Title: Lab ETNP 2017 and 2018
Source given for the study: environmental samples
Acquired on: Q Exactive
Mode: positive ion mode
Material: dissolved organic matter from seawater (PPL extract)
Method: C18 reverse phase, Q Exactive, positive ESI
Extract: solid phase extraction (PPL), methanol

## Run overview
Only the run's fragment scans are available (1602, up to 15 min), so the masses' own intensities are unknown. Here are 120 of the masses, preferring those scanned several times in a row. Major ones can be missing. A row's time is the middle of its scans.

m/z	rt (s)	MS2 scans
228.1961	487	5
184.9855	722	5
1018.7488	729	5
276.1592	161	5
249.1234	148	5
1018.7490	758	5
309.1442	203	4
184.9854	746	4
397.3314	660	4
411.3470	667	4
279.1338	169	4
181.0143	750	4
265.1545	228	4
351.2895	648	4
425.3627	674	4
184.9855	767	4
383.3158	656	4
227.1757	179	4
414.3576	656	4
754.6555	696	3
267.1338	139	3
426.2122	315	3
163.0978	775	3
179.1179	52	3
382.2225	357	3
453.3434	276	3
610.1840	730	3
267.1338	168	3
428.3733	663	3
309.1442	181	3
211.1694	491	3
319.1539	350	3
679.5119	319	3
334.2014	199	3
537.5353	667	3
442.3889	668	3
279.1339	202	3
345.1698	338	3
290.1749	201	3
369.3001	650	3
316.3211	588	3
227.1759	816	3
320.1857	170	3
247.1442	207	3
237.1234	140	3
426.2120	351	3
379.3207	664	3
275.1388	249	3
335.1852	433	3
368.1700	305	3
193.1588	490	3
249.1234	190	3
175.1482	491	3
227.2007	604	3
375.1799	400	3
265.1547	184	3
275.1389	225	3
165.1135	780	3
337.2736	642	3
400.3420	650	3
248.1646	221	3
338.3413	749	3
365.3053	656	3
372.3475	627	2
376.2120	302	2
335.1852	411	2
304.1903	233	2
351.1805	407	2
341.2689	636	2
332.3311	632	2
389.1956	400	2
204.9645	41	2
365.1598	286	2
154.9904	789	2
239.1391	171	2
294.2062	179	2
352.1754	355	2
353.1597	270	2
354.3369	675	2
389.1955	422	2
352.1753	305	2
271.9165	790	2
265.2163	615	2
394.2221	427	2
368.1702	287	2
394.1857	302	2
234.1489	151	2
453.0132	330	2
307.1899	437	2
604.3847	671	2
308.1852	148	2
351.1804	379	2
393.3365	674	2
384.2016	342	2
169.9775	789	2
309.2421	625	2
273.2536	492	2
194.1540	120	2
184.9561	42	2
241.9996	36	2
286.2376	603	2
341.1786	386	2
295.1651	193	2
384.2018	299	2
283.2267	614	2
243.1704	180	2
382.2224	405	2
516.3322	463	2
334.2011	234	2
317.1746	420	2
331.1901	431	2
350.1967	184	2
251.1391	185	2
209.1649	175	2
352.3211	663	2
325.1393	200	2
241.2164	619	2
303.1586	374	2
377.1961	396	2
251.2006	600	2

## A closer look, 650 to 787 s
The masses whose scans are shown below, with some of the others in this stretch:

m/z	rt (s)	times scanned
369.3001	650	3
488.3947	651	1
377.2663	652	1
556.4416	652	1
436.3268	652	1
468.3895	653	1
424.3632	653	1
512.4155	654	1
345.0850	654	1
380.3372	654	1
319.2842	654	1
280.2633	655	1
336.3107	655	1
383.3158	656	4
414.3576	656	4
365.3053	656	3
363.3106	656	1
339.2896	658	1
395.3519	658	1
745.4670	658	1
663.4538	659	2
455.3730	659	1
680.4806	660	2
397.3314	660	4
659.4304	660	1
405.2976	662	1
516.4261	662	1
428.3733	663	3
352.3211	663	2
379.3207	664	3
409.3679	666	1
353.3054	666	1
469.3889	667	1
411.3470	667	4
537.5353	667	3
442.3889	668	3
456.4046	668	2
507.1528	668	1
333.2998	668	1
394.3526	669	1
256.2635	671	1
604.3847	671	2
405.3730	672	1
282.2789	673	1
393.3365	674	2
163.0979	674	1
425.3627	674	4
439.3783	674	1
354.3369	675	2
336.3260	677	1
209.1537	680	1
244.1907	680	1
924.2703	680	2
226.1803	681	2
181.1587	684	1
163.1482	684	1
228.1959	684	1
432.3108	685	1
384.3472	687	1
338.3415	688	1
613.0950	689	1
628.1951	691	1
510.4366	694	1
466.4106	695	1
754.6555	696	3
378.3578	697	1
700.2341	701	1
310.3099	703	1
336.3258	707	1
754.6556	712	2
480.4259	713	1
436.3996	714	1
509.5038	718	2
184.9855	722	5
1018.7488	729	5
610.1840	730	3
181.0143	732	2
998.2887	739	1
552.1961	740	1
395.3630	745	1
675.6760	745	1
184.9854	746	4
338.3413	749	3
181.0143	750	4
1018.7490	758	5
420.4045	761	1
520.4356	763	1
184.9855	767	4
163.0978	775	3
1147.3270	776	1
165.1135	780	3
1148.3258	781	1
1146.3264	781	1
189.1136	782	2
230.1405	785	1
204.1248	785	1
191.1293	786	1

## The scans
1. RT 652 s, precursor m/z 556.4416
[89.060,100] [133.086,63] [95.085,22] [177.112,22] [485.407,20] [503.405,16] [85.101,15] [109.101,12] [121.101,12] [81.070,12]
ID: Best ion formula, uncertain: C28H62NO9+. Likely class: Organooxygen compounds.
Peaks:
- 177.112 = C8H17O4+
- 133.086 = C6H13O3+
- 121.101 = C9H13+
- 109.101 = C8H13+
- 95.085 = C7H11+
- 89.060 = C4H9O2+
- 85.101 = C6H13+
- 81.070 = C6H9+

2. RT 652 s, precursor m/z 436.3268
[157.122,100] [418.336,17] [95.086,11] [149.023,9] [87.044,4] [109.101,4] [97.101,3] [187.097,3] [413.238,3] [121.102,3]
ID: Best ion formula, uncertain: C22H46NO7+.
Peaks:
- 157.122 = C9H17O2+
- 149.023 = C8H5O3+
- 95.086 = C7H11+
- 87.044 = C4H7O2+

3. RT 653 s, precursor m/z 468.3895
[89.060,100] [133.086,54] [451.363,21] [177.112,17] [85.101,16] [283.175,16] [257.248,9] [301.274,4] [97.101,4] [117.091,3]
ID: Ion C24H54NO7+, likely [M+NH4]+ of C24H50O7; structure open. Likely class: Organooxygen compounds.
Peaks:
- 451.363 = C24H51O7+ loss of NH3
- 283.175 = C12H27O7+ loss of C12H27N
- 257.248 = C16H33O2+
- 85.101 = C6H13+
Chance of each structure for C24H50O7 [M+NH4]+:
- 38% Hexaethylene glycol monododecyl ether, CCCCCCCCCCCCOCCOCCOCCOCCOCCOCCO
- 5% CCCCCCCCCCC(C)OCCOCCOCCOCCOCCOCCO (in silico)
- 57% other

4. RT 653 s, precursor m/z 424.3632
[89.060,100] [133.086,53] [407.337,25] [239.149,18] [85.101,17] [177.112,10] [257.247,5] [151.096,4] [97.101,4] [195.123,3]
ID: Likely Laureth-5, CCCCCCCCCCCCOCCOCCOCCOCCOCCO or a close isomer (C22H46O6, [M+NH4]+). Likely class: Organooxygen compounds.
Peaks:
- 407.337 = C22H47O6+ loss of NH3
- 239.149 = C10H23O6+ loss of C12H27N
- 85.101 = C6H13+

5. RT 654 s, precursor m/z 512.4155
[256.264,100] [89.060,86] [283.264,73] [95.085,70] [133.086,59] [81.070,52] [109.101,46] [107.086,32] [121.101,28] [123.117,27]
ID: Best ion formula, uncertain: C26H58NO8+.
Peaks:
- 256.264 = C16H34NO+
- 133.086 = C6H13O3+
- 123.117 = C9H15+
- 121.101 = C9H13+
- 109.101 = C8H13+
- 107.086 = C8H11+
- 95.085 = C7H11+
- 89.060 = C4H9O2+
- 81.070 = C6H9+

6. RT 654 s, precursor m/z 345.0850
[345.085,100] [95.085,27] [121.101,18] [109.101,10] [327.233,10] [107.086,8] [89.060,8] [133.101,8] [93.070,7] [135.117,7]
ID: Small ions: 135.117 C10H15+, 133.101 C10H13+, 121.101 C9H13+, 109.101 C8H13+, 107.086 C8H11+, 95.085 C7H11+, 93.070 C7H9+, 89.060 C4H9O2+. Possible markers: 89.060 (polyethylene glycol unit). Candidate ion formulas, none certain: C14H18ClN2O6+ 0.26; C13H18N2O7P+ 0.22. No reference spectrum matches.

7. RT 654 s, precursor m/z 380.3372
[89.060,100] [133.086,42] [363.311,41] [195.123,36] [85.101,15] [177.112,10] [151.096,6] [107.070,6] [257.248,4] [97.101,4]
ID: Likely 3,6,9,12-Tetraoxatetracosan-1-ol, CCCCCCCCCCCCOCCOCCOCCOCCO or a close isomer (C20H42O5, [M+NH4]+). Likely class: Organooxygen compounds.
Peaks:
- 363.311 = C20H43O5+ loss of NH3
- 195.123 = C8H19O5+ loss of C12H27N
- 151.096 = C6H15O4+
- 107.070 = C4H11O3+
- 85.101 = C6H13+

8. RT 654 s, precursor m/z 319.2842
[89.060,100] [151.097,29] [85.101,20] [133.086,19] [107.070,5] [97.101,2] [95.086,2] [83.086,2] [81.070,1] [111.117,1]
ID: Formula C18H38O4, ion [M+H]+. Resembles Triethylene Glycol Monododecyl Ether (CCCCCCCCCCCCOCCOCCOCCO) but not peak for peak; possibly an isomer. Chain isomers are possible.
Peaks:
- 151.097 = C6H15O4+ loss of C12H24
- 111.117 = C8H15+
- 107.070 = C4H11O3+
- 97.101 = C7H13+
- 85.101 = C6H13+

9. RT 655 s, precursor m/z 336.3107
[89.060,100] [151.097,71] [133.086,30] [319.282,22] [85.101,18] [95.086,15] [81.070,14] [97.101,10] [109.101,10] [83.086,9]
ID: Appears at about the same time as scan 8, and together they fit one molecule, C18H38O4, as [M+H]+ there and [M+NH4]+ here. [M+NH4]+ of C18H38O4; a weak lead is Triethylene Glycol Monododecyl Ether, CCCCCCCCCCCCOCCOCCOCCO or something close to it.
Peaks:
- 151.097 = C6H15O4+ loss of C12H27N
- 109.101 = C8H13+
- 97.101 = C7H13+
- 95.086 = C7H11+
- 85.101 = C6H13+
- 83.086 = C6H11+
- 81.070 = C6H9+

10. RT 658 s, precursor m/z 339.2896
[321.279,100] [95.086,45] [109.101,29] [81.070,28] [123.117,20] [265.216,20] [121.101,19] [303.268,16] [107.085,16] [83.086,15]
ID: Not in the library, but it fragments like FA 18:2;O offset by +42.0470 = +C3H6. Formula C21H38O3, [M+H]+. Probably C3H6 more (longer chain); the site is not known. The formula is firmer than the structure.
Peaks:
- 321.279 = C21H37O2+ loss of H2O
- 303.268 = C21H35O+ loss of 2 H2O
- 265.216 = C17H29O2+ loss of C4H10O
- 123.117 = C9H15+
- 121.101 = C9H13+
- 109.101 = C8H13+
- 107.085 = C8H11+
- 95.086 = C7H11+
- 83.086 = C6H11+
- 81.070 = C6H9+

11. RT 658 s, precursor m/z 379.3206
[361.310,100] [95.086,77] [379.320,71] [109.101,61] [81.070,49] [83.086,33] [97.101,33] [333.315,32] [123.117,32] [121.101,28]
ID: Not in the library, but it fragments like FA 20:2 offset by +70.0419 = +C4H6O. Likely C24H42O3, observed as [M+H]+. Treat the relationship as a lead only.
Peaks:
- 379.320 = C24H43O3+ (precursor)
- 361.310 = C24H41O2+ loss of H2O
- 123.117 = C9H15+
- 121.101 = C9H13+
- 109.101 = C8H13+
- 97.101 = C7H13+
- 95.086 = C7H11+
- 83.086 = C6H11+
- 81.070 = C6H9+

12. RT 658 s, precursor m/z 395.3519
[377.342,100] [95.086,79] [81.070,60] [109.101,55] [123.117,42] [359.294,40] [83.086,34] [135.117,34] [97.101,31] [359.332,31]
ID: Ion formula C25H47O3+; adduct and structure open.
Peaks:
- 377.342 = C25H45O2+ loss of H2O
- 359.332 = C25H43O+ loss of 2 H2O
- 135.117 = C10H15+
- 123.117 = C9H15+
- 109.101 = C8H13+
- 97.101 = C7H13+
- 95.086 = C7H11+
- 83.086 = C6H11+
- 81.070 = C6H9+

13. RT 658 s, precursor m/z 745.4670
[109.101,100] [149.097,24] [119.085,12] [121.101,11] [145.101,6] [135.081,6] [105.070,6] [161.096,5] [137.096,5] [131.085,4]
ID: Ion C46H65O8+, likely [M+H]+ of C46H64O8; structure open. Likely class: Prenol lipids.
Peaks:
- 161.096 = C11H13O+
- 149.097 = C10H13O+
- 145.101 = C11H13+
- 137.096 = C9H13O+
- 135.081 = C9H11O+
- 131.085 = C10H11+
- 121.101 = C9H13+
- 119.085 = C9H11+
- 109.101 = C8H13+
- 105.070 = C8H9+
Chance of each structure for C46H64O8 [M+H]+:
- 23% CCCC(=O)OCC(C=C=C1C(C)(C)CC(OC(C)=O)CC1(C)O)=CC=CC(C)=CC=CC=C(C)C=CC=C(C)C(=O)CC12OC1(C)CC(O)CC2(C)C
- 77% other

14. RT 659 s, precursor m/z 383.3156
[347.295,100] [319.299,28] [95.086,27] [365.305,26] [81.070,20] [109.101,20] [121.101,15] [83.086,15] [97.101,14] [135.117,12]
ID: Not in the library, but it fragments like Nephromopsic acid (CCCCCCCCCCCCCC1OC(=O)C(C)C1C(=O)O) offset by +56.0626 = +C4H8. Likely C23H42O4, observed as [M+H]+. The link is tentative.
Peaks:
- 365.305 = C23H41O3+ loss of H2O
- 347.295 = C23H39O2+ loss of 2 H2O
- 319.299 = C22H39O+ loss of CH2O2 + H2O
- 135.117 = C10H15+
- 121.101 = C9H13+
- 109.101 = C8H13+
- 97.101 = C7H13+
- 95.086 = C7H11+
- 83.086 = C6H11+
- 81.070 = C6H9+

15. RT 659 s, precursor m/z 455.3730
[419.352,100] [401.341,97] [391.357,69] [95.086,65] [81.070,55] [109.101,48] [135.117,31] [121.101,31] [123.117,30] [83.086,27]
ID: Best ion formula, uncertain: C27H51O5+.
Peaks:
- 419.352 = C27H47O3+ loss of 2 H2O
- 401.341 = C27H45O2+ loss of 3 H2O
- 391.357 = C26H47O2+ loss of CH2O2 + H2O
- 135.117 = C10H15+
- 123.117 = C9H15+
- 121.101 = C9H13+
- 109.101 = C8H13+
- 95.086 = C7H11+
- 83.086 = C6H11+
- 81.070 = C6H9+

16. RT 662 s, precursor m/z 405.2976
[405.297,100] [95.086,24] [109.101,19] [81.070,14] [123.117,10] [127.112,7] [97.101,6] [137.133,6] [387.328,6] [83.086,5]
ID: Best ion formula, uncertain: C23H42NaO4+. This ion alone may not settle the call.
Peaks:
- 405.297 = C23H42NaO4+ (precursor)
- 137.133 = C10H17+
- 127.112 = C8H15O+
- 123.117 = C9H15+
- 109.101 = C8H13+
- 97.101 = C7H13+
- 95.086 = C7H11+
- 83.086 = C6H11+
- 81.070 = C6H9+

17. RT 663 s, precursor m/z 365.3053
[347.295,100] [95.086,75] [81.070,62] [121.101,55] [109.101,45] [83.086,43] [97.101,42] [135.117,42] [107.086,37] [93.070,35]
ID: Elutes with scan 14, and together they fit one molecule, C23H42O4, as [M+H]+ there and [M+H-H2O]+ here. That would make the ion C23H41O3+.
Peaks:
- 347.295 = C23H39O2+ loss of H2O
- 135.117 = C10H15+
- 121.101 = C9H13+
- 109.101 = C8H13+
- 107.086 = C8H11+
- 97.101 = C7H13+
- 95.086 = C7H11+
- 93.070 = C7H9+
- 83.086 = C6H11+
- 81.070 = C6H9+

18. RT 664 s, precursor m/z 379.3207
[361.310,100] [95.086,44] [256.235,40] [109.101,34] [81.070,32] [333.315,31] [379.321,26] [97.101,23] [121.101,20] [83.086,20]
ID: Ion formula C24H43O3+; adduct and structure open.
Peaks:
- 379.321 = C24H43O3+ (precursor)
- 361.310 = C24H41O2+ loss of H2O
- 333.315 = C23H41O+ loss of CH2O2
- 121.101 = C9H13+
- 109.101 = C8H13+
- 97.101 = C7H13+
- 95.086 = C7H11+
- 83.086 = C6H11+
- 81.070 = C6H9+

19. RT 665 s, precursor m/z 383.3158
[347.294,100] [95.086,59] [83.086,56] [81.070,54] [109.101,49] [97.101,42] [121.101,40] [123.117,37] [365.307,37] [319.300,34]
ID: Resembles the [M+H]+ spectrum of Neodihydroprotolichesterinic acid (CC1C(=O)OC(CCCCCCCCCC(C)(C)C)C1C(=O)O, m/z 327.2530); the precursor differs by +C4H8. Formula C23H42O4, [M+H]+. The link is tentative.
Peaks:
- 347.294 = C23H39O2+ loss of 2 H2O
- 319.300 = C22H39O+ loss of CH2O2 + H2O
- 123.117 = C9H15+
- 121.101 = C9H13+
- 109.101 = C8H13+
- 97.101 = C7H13+
- 95.086 = C7H11+
- 83.086 = C6H11+
- 81.070 = C6H9+

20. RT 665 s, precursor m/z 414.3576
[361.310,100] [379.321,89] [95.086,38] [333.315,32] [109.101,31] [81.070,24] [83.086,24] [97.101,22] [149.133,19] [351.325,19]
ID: Ion formula C24H48NO4+; adduct and structure open.
Peaks:
- 379.321 = C24H43O3+ loss of H2O + NH3
- 361.310 = C24H41O2+ loss of 2 H2O + NH3
- 351.325 = C23H43O2+ loss of CH5NO2
- 333.315 = C23H41O+
- 149.133 = C11H17+
- 109.101 = C8H13+
- 97.101 = C7H13+
- 95.086 = C7H11+
- 83.086 = C6H11+
- 81.070 = C6H9+

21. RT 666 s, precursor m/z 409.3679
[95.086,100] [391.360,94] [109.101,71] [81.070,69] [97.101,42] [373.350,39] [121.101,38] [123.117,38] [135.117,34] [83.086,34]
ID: Ion formula C26H49O3+; adduct and structure open.
Peaks:
- 135.117 = C10H15+
- 123.117 = C9H15+
- 121.101 = C9H13+
- 109.101 = C8H13+
- 97.101 = C7H13+
- 95.086 = C7H11+
- 83.086 = C6H11+
- 81.070 = C6H9+

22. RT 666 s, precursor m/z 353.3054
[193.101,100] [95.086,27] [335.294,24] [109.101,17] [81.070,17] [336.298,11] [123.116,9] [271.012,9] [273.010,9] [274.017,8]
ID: Best ion formula, uncertain: C22H41O3+.

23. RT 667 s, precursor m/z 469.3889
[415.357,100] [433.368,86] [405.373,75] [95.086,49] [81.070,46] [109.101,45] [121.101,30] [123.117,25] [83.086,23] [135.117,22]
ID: Best ion formula, uncertain: C28H53O5+.
Peaks:
- 433.368 = C28H49O3+ loss of 2 H2O
- 415.357 = C28H47O2+ loss of 3 H2O
- 405.373 = C27H49O2+ loss of CH2O2 + H2O
- 135.117 = C10H15+
- 123.117 = C9H15+
- 121.101 = C9H13+
- 109.101 = C8H13+
- 95.086 = C7H11+
- 83.086 = C6H11+
- 81.070 = C6H9+

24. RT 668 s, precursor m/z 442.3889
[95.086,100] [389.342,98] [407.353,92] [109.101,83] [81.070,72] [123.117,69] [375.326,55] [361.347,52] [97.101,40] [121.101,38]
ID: Ion C26H52NO4+, likely [M+NH4]+ of C26H48O4; structure open.
Peaks:
- 407.353 = C26H47O3+ loss of H2O + NH3
- 389.342 = C26H45O2+ loss of 2 H2O + NH3
- 375.326 = C25H43O2+
- 361.347 = C25H45O+
- 123.117 = C9H15+
- 121.101 = C9H13+
- 109.101 = C8H13+
- 97.101 = C7H13+
- 95.086 = C7H11+
- 81.070 = C6H9+

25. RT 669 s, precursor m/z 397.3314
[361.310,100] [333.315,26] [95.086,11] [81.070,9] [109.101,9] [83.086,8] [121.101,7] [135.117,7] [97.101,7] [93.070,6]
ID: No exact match. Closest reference: FA 20:2 ([M+H]+ 309.2788), shifted by +88.0524 (+C4H8O2). So [M+H]+ of C24H44O4. The formula is firmer than the structure.
Peaks:
- 361.310 = C24H41O2+ loss of 2 H2O
- 135.117 = C10H15+
- 121.101 = C9H13+
- 109.101 = C8H13+
- 97.101 = C7H13+
- 95.086 = C7H11+
- 93.070 = C7H9+
- 81.070 = C6H9+

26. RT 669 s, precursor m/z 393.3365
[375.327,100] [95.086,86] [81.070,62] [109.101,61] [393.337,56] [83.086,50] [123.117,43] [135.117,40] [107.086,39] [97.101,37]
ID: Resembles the [M+H-2H2O]+ spectrum of bempedoic acid (CC(C)(CCCCCC(O)CCCCCC(C)(C)C(=O)O)C(=O)O, m/z 309.2424); the precursor differs by +C6H12. Ion formula C25H45O3+. Reads as C6H12 more (longer chain). The scaffold is a hypothesis.
Peaks:
- 393.337 = C25H45O3+ (precursor)
- 375.327 = C25H43O2+ loss of H2O
- 135.117 = C10H15+
- 123.117 = C9H15+
- 109.101 = C8H13+
- 107.086 = C8H11+
- 97.101 = C7H13+
- 95.086 = C7H11+
- 83.086 = C6H11+
- 81.070 = C6H9+

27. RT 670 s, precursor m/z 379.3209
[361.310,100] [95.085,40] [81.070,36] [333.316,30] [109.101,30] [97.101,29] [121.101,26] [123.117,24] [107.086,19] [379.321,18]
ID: Appears at about the same time as scan 25, and together they fit one molecule, C24H44O4, as [M+H]+ there and [M+H-H2O]+ here. That would make the ion C24H43O3+.
Peaks:
- 379.321 = C24H43O3+ (precursor)
- 361.310 = C24H41O2+ loss of H2O
- 123.117 = C9H15+
- 121.101 = C9H13+
- 109.101 = C8H13+
- 107.086 = C8H11+
- 97.101 = C7H13+
- 95.085 = C7H11+
- 81.070 = C6H9+

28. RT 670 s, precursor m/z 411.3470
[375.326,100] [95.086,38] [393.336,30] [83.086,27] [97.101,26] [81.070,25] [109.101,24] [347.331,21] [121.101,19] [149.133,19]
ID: Ion formula C25H47O4+; adduct and structure open. Likely class: Fatty Acyls.
Peaks:
- 393.336 = C25H45O3+ loss of H2O
- 375.326 = C25H43O2+ loss of 2 H2O
- 347.331 = C24H43O+ loss of CH2O2 + H2O
- 149.133 = C11H17+
- 121.101 = C9H13+
- 109.101 = C8H13+
- 97.101 = C7H13+
- 95.086 = C7H11+
- 83.086 = C6H11+
- 81.070 = C6H9+

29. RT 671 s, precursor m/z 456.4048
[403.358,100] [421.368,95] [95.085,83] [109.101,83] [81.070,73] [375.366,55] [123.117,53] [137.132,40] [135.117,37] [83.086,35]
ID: Ion C27H54NO4+, likely [M+NH4]+ of C27H50O4; structure open.
Peaks:
- 421.368 = C27H49O3+ loss of H2O + NH3
- 403.358 = C27H47O2+ loss of 2 H2O + NH3
- 137.132 = C10H17+
- 135.117 = C10H15+
- 123.117 = C9H15+
- 109.101 = C8H13+
- 95.085 = C7H11+
- 83.086 = C6H11+
- 81.070 = C6H9+

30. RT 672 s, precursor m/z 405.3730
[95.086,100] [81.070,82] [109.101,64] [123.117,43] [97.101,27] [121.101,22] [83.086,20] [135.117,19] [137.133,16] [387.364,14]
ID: Ion formula C27H49O2+; adduct and structure open.
Peaks:
- 137.133 = C10H17+
- 135.117 = C10H15+
- 123.117 = C9H15+
- 121.101 = C9H13+
- 109.101 = C8H13+
- 97.101 = C7H13+
- 95.086 = C7H11+
- 83.086 = C6H11+
- 81.070 = C6H9+

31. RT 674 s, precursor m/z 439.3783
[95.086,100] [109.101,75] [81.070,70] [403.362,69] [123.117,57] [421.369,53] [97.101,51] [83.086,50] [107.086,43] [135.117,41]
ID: Ion formula C27H51O4+; adduct and structure open.
Peaks:
- 135.117 = C10H15+
- 123.117 = C9H15+
- 109.101 = C8H13+
- 107.086 = C8H11+
- 97.101 = C7H13+
- 95.086 = C7H11+
- 83.086 = C6H11+
- 81.070 = C6H9+

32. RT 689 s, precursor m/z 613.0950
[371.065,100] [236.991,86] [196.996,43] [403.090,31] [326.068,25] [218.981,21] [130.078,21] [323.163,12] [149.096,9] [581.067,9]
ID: Small ions: 149.096 C10H13O+. Formula: undetermined. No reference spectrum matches.

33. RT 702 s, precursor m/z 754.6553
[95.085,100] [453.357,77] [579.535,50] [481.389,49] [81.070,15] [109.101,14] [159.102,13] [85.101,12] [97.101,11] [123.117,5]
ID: Best ion formula, uncertain: C45H88NO7+.
Peaks:
- 579.535 = C37H71O4+ loss of C8H17NO3
- 481.389 = C29H53O5+
- 453.357 = C27H49O5+
- 159.102 = C8H15O3+
- 123.117 = C9H15+
- 109.101 = C8H13+
- 97.101 = C7H13+
- 95.085 = C7H11+
- 85.101 = C6H13+
- 81.070 = C6H9+

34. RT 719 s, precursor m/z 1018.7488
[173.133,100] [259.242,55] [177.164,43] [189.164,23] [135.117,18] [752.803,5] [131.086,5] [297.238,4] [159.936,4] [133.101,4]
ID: Small ions: 173.133 C13H17+, 135.117 C10H15+. Formula: undetermined. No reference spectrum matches.

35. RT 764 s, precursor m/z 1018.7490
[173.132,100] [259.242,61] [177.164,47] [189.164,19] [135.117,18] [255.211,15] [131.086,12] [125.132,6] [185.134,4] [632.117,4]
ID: Small ions: 173.132 C13H17+, 135.117 C10H15+, 131.086 C10H11+, 125.132 C9H17+. Formula: undetermined. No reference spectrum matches.

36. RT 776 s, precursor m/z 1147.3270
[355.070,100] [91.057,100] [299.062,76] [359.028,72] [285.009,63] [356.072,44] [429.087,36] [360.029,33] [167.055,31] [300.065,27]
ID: Likely siloxane background ion.

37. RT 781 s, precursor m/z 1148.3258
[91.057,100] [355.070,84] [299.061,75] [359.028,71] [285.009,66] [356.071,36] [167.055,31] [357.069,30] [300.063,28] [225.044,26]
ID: Likely siloxane background ion.

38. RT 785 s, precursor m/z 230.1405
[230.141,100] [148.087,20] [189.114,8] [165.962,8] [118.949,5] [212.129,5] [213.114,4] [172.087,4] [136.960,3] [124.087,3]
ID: Ion formula C12H16N5+; adduct and structure open. This ion alone may not settle the call.
Peaks:
- 230.141 = C12H16N5+ (precursor)
- 213.114 = C12H13N4+ loss of NH3
- 189.114 = C10H13N4+ loss of C2H3N
- 172.087 = C10H10N3+ loss of C2H6N2
- 148.087 = C8H10N3+ loss of C4H6N2
- 124.087 = C6H10N3+ loss of C6H6N2

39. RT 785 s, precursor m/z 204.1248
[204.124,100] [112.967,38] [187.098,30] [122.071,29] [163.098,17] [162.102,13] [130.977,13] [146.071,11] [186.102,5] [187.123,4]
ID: Best ion formula, uncertain: C10H14N5+.
Peaks:
- 204.124 = C10H14N5+ (precursor)
- 187.098 = C10H11N4+ loss of NH3
- 163.098 = C8H11N4+ loss of C2H3N
- 162.102 = C9H12N3+ loss of CH2N2
- 146.071 = C8H8N3+ loss of C2H6N2
- 122.071 = C6H8N3+ loss of C4H6N2

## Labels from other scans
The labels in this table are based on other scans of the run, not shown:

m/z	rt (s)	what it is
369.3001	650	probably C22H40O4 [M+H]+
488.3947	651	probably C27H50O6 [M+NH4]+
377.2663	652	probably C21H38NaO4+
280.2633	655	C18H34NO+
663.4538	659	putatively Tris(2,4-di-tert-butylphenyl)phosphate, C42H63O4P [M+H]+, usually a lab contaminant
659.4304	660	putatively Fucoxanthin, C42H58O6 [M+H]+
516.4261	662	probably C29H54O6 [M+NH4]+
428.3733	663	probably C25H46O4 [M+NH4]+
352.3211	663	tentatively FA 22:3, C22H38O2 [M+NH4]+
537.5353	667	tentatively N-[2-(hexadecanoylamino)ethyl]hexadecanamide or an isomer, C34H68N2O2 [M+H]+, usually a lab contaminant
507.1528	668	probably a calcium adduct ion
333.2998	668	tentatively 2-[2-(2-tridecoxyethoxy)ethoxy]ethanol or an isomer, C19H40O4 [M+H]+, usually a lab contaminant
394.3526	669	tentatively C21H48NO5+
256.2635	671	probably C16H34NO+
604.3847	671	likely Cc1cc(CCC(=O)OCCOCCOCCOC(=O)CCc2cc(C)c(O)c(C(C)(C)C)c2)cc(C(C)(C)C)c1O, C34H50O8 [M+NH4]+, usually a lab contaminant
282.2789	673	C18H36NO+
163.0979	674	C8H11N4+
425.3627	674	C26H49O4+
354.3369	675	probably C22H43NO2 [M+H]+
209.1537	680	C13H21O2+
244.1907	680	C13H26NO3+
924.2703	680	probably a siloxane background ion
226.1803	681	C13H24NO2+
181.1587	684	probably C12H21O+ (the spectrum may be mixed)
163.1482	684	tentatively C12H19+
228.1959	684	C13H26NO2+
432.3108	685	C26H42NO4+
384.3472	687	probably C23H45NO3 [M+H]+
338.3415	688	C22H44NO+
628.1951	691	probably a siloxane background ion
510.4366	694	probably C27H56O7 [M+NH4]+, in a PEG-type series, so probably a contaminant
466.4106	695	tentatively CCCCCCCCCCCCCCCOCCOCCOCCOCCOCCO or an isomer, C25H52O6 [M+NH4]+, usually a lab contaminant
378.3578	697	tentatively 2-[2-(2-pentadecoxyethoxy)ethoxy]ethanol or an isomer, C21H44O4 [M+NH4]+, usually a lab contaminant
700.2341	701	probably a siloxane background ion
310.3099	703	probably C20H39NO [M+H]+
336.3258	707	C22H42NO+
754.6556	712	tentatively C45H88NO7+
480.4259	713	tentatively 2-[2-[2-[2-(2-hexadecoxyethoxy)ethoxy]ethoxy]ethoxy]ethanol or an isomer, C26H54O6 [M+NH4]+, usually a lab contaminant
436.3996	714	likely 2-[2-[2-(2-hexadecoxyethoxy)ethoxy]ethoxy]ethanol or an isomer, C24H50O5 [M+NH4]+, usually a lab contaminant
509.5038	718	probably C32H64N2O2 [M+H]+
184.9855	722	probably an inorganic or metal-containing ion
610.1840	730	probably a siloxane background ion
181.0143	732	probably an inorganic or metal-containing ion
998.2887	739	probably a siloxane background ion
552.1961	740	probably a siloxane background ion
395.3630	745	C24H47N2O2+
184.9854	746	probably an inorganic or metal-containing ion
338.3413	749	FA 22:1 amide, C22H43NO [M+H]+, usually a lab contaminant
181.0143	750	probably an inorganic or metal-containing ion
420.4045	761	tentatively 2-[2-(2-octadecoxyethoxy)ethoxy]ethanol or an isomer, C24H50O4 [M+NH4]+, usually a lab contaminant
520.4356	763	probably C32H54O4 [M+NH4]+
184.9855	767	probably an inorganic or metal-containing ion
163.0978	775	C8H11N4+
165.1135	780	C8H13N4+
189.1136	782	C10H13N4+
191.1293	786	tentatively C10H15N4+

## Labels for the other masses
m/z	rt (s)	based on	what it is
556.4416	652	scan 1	tentatively C28H62NO9+, in a PEG-type series, so probably a contaminant
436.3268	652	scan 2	tentatively C22H46NO7+
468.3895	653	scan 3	probably C24H50O7 [M+NH4]+, in a PEG-type series, so probably a contaminant
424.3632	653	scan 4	likely Laureth-5 or an isomer, C22H46O6 [M+NH4]+, usually a lab contaminant
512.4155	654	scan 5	tentatively C26H58NO8+, in a PEG-type series, so probably a contaminant
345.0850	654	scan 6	unlabelled
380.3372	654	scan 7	likely 3,6,9,12-Tetraoxatetracosan-1-ol or an isomer, C20H42O5 [M+NH4]+, usually a lab contaminant
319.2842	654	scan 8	tentatively Triethylene Glycol Monododecyl Ether or an isomer, C18H38O4 [M+H]+, usually a lab contaminant
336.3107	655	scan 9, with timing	probably [M+NH4]+ of the molecule that gives 319.2842 (tentatively Triethylene Glycol Monododecyl Ether or an isomer), usually a lab contaminant
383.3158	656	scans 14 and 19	probably C23H42O4 [M+H]+
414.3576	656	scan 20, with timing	probably [M+NH4]+ of the molecule that gives 397.3314 (C24H44O4)
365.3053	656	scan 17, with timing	probably [M+H-H2O]+ of the molecule that gives 383.3158 (C23H42O4)
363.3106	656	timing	probably [M+H]+ of the molecule that gives 380.3372 (likely 3,6,9,12-Tetraoxatetracosan-1-ol or an isomer), usually a lab contaminant
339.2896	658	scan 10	probably C21H38O3 [M+H]+
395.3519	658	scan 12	C25H47O3+
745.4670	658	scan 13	probably C46H64O8 [M+H]+
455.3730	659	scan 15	tentatively C27H51O5+
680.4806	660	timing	probably [M+NH4]+ of the molecule that gives 663.4538 (putatively Tris(2,4-di-tert-butylphenyl)phosphate), usually a lab contaminant
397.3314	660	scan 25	probably C24H44O4 [M+H]+
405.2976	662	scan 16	tentatively C23H42NaO4+
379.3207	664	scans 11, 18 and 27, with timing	probably [M+H-H2O]+ of the molecule that gives 397.3314 (C24H44O4)
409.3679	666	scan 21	C26H49O3+
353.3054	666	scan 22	tentatively C22H41O3+
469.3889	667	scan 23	tentatively C28H53O5+
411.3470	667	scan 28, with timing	probably [M+H]+ of the molecule that gives 428.3733 (C25H46O4)
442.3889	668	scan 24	probably C26H48O4 [M+NH4]+
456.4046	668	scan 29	probably C27H50O4 [M+NH4]+
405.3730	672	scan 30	C27H49O2+
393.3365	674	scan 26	C25H45O3+
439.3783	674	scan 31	C27H51O4+
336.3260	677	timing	probably [M+H-H2O]+ of the molecule that gives 354.3369 (C22H43NO2)
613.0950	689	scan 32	unlabelled
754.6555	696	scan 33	tentatively C45H88NO7+
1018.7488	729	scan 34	unlabelled
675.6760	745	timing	probably [2M+H]+ of the molecule that gives 338.3413 (FA 22:1 amide), usually a lab contaminant
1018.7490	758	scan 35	unlabelled
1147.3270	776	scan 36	probably a siloxane background ion
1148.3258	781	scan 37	probably a siloxane background ion
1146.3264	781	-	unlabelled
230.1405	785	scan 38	probably C12H16N5+
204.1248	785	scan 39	tentatively C10H14N5+

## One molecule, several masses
- At 654 s, 2 masses probably come from one molecule, likely 3,6,9,12-Tetraoxatetracosan-1-ol or an isomer (C20H42O5), usually a lab contaminant: 380.3372 [M+NH4]+ and 363.3106 [M+H]+.
- At 654 s, 2 masses probably come from one molecule, tentatively Triethylene Glycol Monododecyl Ether or an isomer (C18H38O4), usually a lab contaminant: 319.2842 [M+H]+ and 336.3107 [M+NH4]+.
- At 656 s, 2 masses probably come from one molecule, C23H42O4: 383.3158 [M+H]+ and 365.3053 [M+H-H2O]+.
- At 659 s, 2 masses probably come from one molecule, putatively Tris(2,4-di-tert-butylphenyl)phosphate (C42H63O4P), usually a lab contaminant: 663.4538 [M+H]+ and 680.4806 [M+NH4]+.
- At 660 s, 3 masses probably come from one molecule, C24H44O4: 397.3314 [M+H]+, 414.3576 [M+NH4]+ and 379.3207 [M+H-H2O]+.
- At 663 s, 2 masses probably come from one molecule, C25H46O4: 428.3733 [M+NH4]+ and 411.3470 [M+H]+.
- At 675 s, 2 masses probably come from one molecule, C22H43NO2: 354.3369 [M+H]+ and 336.3260 [M+H-H2O]+.
- At 749 s, 2 masses probably come from one molecule, FA 22:1 amide (C22H43NO), usually a lab contaminant: 338.3413 [M+H]+ and 675.6760 [2M+H]+.